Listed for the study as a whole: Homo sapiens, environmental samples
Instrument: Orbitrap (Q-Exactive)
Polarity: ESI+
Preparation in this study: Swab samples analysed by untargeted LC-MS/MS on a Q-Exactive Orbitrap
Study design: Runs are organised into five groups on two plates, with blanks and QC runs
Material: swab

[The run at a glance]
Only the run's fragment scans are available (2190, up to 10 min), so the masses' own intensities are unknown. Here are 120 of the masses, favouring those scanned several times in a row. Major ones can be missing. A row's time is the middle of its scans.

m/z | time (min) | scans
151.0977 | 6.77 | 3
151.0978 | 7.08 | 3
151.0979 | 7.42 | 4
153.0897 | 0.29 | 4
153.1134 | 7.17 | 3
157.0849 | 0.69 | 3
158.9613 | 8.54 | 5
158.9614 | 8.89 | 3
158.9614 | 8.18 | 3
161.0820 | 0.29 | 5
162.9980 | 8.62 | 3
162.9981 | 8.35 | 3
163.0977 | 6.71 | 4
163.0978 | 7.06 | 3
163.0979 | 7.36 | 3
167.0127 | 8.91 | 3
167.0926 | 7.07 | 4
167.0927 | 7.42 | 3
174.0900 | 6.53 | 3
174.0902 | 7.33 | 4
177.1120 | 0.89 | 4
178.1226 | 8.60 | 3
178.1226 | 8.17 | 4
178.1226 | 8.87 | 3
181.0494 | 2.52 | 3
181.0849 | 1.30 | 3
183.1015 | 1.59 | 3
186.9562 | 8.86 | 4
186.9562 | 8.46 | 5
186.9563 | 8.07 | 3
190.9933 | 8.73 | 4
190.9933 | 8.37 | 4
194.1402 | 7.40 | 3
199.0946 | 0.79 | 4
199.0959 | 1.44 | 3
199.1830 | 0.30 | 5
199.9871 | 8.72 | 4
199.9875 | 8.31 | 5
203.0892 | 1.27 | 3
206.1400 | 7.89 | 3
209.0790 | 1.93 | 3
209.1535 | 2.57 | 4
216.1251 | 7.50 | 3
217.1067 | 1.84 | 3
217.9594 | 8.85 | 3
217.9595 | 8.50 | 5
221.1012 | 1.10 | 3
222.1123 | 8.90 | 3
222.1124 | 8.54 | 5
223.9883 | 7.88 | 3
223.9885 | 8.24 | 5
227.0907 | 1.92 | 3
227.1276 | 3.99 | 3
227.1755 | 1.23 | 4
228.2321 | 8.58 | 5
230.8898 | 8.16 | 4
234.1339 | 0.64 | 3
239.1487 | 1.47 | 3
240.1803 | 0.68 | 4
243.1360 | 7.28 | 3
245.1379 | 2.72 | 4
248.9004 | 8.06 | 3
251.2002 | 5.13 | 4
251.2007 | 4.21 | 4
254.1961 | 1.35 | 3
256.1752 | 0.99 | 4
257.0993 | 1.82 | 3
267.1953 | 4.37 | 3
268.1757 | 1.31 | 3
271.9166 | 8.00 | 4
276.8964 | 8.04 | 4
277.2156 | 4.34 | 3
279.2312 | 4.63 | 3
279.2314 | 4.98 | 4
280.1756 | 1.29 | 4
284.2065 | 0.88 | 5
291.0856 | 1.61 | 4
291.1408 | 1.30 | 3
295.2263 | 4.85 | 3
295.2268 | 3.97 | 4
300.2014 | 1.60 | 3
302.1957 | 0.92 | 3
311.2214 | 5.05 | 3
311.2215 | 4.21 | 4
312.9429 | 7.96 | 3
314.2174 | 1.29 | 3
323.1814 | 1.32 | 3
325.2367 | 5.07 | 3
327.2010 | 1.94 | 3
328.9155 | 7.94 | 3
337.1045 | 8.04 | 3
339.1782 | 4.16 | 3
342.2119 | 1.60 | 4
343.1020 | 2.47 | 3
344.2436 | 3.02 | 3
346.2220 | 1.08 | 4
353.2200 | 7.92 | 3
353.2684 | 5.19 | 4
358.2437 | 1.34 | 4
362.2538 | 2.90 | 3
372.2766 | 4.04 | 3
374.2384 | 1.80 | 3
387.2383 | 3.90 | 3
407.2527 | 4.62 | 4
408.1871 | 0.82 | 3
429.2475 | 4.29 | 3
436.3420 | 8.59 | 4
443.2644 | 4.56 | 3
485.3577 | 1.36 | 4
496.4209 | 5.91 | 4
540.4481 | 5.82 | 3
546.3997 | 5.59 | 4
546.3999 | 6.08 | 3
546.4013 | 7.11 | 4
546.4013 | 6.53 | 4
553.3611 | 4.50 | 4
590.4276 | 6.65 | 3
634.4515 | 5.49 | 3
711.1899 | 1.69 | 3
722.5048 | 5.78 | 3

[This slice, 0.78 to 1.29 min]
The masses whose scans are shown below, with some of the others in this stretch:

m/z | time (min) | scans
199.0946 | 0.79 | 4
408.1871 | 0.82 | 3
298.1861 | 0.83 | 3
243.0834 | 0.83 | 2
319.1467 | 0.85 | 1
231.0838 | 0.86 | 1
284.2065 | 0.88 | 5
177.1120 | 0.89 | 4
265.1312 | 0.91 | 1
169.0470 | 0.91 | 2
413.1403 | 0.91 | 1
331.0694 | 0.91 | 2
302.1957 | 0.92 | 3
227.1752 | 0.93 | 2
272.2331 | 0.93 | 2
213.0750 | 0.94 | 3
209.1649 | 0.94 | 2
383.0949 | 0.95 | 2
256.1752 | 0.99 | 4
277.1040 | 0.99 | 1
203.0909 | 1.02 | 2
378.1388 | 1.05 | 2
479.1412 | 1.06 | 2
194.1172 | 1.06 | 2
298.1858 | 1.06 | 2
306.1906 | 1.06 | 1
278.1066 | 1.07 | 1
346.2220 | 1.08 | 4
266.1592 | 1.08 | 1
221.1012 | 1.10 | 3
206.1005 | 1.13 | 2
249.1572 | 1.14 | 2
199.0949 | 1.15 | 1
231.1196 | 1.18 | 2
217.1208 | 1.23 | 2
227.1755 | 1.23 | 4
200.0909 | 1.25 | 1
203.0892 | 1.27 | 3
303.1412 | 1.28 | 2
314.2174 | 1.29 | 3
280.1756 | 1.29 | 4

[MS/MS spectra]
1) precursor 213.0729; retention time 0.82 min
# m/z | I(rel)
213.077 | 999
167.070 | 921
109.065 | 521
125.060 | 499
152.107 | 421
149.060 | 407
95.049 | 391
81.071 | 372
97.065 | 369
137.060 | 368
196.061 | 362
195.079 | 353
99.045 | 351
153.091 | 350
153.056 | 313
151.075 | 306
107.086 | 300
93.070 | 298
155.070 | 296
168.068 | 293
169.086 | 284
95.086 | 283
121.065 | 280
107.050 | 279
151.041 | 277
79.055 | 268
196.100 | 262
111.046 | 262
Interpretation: By mass alone: 99.045 C5H7O2+, 97.065 C6H9O+, 81.071 C6H9+.

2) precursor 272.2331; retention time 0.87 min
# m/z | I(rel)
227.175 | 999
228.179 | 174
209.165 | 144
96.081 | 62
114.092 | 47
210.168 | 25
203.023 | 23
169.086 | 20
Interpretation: Precursor loses C2H7N to 227.175. By mass alone: 96.081 C6H10N+. Candidate ion formulas, none certain: C14H30N3O2+, score 0.63. The first would be C14H29N3O2 as [M+H]+.

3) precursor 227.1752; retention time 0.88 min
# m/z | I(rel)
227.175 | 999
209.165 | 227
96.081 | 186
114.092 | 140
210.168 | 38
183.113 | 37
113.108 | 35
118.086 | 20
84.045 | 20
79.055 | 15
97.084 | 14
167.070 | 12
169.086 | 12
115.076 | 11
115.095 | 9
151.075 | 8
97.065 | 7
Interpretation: Composition C12H23N2O2+; not identified further. Confidence 0.99.

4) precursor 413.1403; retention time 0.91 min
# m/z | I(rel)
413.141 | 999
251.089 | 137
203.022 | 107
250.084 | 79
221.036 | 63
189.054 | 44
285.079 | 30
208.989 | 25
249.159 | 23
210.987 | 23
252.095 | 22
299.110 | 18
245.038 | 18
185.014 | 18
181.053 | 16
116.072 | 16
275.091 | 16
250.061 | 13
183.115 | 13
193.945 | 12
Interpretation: Precursor loses C6H10O5 to 251.089. Composition C17H26NaO10+; not identified further. This scan alone may not settle the call.

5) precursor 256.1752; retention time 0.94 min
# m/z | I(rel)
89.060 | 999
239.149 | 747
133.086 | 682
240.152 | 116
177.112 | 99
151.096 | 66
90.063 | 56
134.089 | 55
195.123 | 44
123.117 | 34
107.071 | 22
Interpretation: C10H22O6, seen as [M+NH4]+; assigned to pentaethylene glycol, OCCOCCOCCOCCOCCO. Confidence 0.91. Class: Organooxygen compounds.
Ranked candidates for C10H22O6 [M+NH4]+: pentaethylene glycol, OCCOCCOCCOCCOCCO (0.91); something else (0.09)

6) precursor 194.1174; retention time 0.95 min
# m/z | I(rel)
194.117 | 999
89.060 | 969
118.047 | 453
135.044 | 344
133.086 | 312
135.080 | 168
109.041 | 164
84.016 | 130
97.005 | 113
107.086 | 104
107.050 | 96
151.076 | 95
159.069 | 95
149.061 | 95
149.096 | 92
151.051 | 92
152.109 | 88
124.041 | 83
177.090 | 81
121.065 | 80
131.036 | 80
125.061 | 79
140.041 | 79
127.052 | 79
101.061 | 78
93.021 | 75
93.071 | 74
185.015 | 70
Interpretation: Fragment formulas: 135.080 C9H11O+, 135.044 C8H7O2+, 107.086 C8H11+, 107.050 C7H7O+. Composition C11H16NO2+; not identified further. Confidence 0.99.

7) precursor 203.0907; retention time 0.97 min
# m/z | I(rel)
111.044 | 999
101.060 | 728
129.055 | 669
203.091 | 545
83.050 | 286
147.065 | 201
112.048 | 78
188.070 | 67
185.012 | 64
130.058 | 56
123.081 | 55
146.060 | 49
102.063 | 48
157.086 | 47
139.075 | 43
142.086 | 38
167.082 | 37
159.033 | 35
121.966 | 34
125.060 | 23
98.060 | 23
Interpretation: Composition C9H15O5+; not identified further. Confidence 1.00.

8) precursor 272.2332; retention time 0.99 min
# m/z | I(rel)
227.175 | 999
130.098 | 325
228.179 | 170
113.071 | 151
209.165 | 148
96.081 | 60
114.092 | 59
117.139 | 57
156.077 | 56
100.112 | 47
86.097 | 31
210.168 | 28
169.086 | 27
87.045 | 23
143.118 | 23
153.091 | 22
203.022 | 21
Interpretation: Precursor loses C2H7N to 227.175. By mass alone: 130.098 C5H12N3O+, 117.139 C6H17N2+, 114.092 C6H12NO+, 113.071 C5H9N2O+, 96.081 C6H10N+. Candidate ion formulas, none certain: C14H30N3O2+, score 0.38.

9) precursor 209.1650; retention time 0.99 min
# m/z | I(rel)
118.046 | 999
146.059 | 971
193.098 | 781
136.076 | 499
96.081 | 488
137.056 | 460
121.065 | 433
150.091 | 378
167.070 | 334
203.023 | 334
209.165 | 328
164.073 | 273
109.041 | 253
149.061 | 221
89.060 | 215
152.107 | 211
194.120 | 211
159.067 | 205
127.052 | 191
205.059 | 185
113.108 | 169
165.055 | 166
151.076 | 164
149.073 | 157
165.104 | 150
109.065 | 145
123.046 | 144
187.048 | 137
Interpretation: Precursor loses C3H9N to 150.091. Ion formula probably C12H21N2O+. This scan alone may not settle the call. Some main peaks are unassigned, so the spectrum may be mixed.

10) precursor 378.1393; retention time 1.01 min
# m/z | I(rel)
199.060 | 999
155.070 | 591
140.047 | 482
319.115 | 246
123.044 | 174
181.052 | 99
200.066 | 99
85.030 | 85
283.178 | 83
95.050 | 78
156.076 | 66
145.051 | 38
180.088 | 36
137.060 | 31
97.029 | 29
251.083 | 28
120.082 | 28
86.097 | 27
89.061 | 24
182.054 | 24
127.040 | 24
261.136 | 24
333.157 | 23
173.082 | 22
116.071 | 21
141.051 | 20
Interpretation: [M+NH4]+ of C15H20O10: Glucosyringic acid, COc1cc(C(=O)O)cc(OC)c1OC1OC(CO)C(O)C(O)C1O, or an isomer much like it. Confidence 0.93. Class: Tannins.
Ranked candidates for C15H20O10 [M+NH4]+: Glucosyringic acid, COc1cc(C(=O)O)cc(OC)c1OC1OC(CO)C(O)C(O)C1O (0.40); Benzoic acid + 1O, 2MeO, O-Hex, COc1cc(C(=O)OC2OC(CO)C(O)C(O)C2O)cc(OC)c1O (0.12); something else (0.48)

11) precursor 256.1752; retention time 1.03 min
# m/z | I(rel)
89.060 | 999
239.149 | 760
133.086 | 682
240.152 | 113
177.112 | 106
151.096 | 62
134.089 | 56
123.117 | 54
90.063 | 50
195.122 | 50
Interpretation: C10H22O6, seen as [M+NH4]+; assigned to pentaethylene glycol, OCCOCCOCCOCCOCCO. Confidence 0.91. Class: Organooxygen compounds.
Ranked candidates for C10H22O6 [M+NH4]+: pentaethylene glycol, OCCOCCOCCOCCOCCO (0.91); something else (0.09)

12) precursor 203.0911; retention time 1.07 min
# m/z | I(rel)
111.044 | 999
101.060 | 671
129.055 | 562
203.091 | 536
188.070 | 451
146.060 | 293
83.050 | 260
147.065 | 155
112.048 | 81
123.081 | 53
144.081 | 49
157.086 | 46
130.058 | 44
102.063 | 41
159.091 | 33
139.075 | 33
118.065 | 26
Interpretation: Ion formula probably C9H15O5+. Confidence 0.62.

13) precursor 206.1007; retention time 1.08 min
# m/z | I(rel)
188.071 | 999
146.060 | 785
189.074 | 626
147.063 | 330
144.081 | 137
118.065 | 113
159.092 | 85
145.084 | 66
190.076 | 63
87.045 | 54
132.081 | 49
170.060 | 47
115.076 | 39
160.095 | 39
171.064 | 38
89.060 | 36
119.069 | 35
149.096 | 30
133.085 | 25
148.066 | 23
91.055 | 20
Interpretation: Precursor loses NH3 to 189.074. [M+H]+ of C11H12N2O2, probably Tryptophan, NC(Cc1c[nH]c2ccccc12)C(=O)O. Confidence 0.77. Class: Indoles and derivatives. What was isolated is the M+1 isotope of that ion.

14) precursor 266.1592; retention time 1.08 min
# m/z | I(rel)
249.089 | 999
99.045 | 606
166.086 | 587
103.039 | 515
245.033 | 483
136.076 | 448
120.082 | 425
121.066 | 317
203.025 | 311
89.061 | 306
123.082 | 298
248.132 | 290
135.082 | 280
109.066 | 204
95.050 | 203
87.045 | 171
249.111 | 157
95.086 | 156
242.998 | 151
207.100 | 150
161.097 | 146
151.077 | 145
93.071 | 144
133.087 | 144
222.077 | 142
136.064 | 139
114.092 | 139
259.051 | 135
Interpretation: Ion formula probably C11H24NO6+. Another ion of the same compound would help confirm this.

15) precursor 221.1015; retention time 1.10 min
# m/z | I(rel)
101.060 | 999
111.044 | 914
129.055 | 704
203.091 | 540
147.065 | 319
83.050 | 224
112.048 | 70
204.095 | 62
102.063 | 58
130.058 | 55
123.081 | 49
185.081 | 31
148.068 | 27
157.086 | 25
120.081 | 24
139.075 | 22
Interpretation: Composition C9H17O6+; not identified further. Confidence 1.00.

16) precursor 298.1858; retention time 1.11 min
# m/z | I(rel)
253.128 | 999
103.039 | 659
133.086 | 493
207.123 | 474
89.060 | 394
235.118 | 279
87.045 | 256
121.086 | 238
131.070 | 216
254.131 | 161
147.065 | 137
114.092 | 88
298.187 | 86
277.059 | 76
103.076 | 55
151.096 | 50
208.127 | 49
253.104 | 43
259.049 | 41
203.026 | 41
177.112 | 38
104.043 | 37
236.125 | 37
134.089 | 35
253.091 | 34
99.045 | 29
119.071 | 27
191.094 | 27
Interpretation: Ion C12H28NO7+, likely [M+NH4]+ of C12H24O7; structure open. Confidence 0.97. Class: Carboxylic acids and derivatives.
Ranked candidates for C12H24O7 [M+NH4]+: CCOC(=O)COCCOCCOCCOCCO (0.48); something else (0.52)

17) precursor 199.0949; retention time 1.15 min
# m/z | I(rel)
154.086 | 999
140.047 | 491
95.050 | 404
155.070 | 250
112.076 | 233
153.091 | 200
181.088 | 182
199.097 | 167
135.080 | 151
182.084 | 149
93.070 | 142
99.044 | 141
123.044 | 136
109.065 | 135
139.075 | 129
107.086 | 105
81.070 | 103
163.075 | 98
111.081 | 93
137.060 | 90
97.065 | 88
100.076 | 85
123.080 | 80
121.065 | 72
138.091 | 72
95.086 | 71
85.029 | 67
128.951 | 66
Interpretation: Precursor loses CH2O2 to 153.091, C2H4O2 to 139.075, CH2O2 + H2O to 135.080. Ion formula probably C8H16NaO4+. Another ion of the same compound would help confirm this.

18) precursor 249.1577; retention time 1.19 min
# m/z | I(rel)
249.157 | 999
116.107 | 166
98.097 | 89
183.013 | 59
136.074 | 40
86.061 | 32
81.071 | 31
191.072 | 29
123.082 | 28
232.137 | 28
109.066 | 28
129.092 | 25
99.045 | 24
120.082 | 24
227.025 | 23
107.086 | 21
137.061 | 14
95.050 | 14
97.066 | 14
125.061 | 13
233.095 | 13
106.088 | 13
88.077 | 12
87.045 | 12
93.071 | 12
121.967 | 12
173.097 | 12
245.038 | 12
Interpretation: Ion formula probably C12H22N2NaO2+. This scan alone may not settle the call. Confidence 0.88.
Ranked candidates for C6H11NO [2M+Na]+: N-Formylpiperidine, O=CN1CCCCC1 (0.08); 3-(2-methylpropyl)aziridin-2-one, CC(C)CC1NC1=O (0.03); something else (0.89)

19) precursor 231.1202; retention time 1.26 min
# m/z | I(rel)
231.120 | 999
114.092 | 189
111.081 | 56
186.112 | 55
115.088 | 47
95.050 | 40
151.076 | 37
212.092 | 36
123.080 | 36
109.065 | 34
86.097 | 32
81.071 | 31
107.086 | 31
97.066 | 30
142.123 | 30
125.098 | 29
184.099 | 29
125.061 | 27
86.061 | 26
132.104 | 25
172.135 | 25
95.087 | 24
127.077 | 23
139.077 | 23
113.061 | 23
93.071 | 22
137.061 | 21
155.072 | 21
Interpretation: By mass alone: 114.092 C6H12NO+, 107.086 C8H11+, 86.097 C5H12N+, 81.071 C6H9+. Often a marker: 86.097 (leucine or isoleucine immonium); isomers are possible.

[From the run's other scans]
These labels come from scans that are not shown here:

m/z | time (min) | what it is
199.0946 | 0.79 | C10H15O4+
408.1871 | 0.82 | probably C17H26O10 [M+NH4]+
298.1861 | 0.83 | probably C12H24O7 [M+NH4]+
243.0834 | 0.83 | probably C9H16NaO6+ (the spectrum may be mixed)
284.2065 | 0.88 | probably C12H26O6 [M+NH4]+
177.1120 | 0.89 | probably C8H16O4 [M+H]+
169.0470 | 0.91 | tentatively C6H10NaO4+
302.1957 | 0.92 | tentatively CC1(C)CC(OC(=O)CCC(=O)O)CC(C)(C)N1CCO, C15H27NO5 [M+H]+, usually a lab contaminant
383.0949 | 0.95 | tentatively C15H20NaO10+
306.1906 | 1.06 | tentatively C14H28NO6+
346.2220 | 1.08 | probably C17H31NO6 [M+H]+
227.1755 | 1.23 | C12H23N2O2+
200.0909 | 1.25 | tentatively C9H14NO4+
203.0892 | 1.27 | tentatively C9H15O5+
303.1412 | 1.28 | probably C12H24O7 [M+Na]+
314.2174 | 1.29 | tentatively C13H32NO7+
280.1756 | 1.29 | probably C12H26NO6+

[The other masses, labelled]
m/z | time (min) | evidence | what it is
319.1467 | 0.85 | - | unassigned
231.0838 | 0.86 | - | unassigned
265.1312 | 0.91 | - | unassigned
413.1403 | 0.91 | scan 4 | probably C17H26NaO10+
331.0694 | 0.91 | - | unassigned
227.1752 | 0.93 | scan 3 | C12H23N2O2+
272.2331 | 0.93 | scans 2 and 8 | unassigned
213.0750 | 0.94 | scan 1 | unassigned
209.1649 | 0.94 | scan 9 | tentatively C12H21N2O+ (the spectrum may be mixed)
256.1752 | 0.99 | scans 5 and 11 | pentaethylene glycol, C10H22O6 [M+NH4]+, usually a lab contaminant
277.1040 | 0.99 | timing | probably [M+K]+ of the molecule that gives 256.1752 (pentaethylene glycol), usually a lab contaminant
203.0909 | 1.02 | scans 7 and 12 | C9H15O5+
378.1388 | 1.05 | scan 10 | Glucosyringic acid or an isomer, C15H20O10 [M+NH4]+
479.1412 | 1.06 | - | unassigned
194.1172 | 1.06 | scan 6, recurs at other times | C11H16NO2+ (perhaps background, or a peak's tail)
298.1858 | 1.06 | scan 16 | probably C12H24O7 [M+NH4]+
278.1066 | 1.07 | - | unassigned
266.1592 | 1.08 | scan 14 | tentatively C11H24NO6+
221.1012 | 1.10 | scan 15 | C9H17O6+
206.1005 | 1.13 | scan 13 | perhaps an isotope peak of C11H13N2O2+
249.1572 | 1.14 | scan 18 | tentatively C12H22N2NaO2+
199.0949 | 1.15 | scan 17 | tentatively C8H16NaO4+
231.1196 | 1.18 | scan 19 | unassigned
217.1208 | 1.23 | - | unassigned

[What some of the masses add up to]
- At 0.99 min, 2 masses probably come from one molecule, pentaethylene glycol (C10H22O6), usually a lab contaminant: 256.1752 [M+NH4]+ and 277.1040 [M+K]+.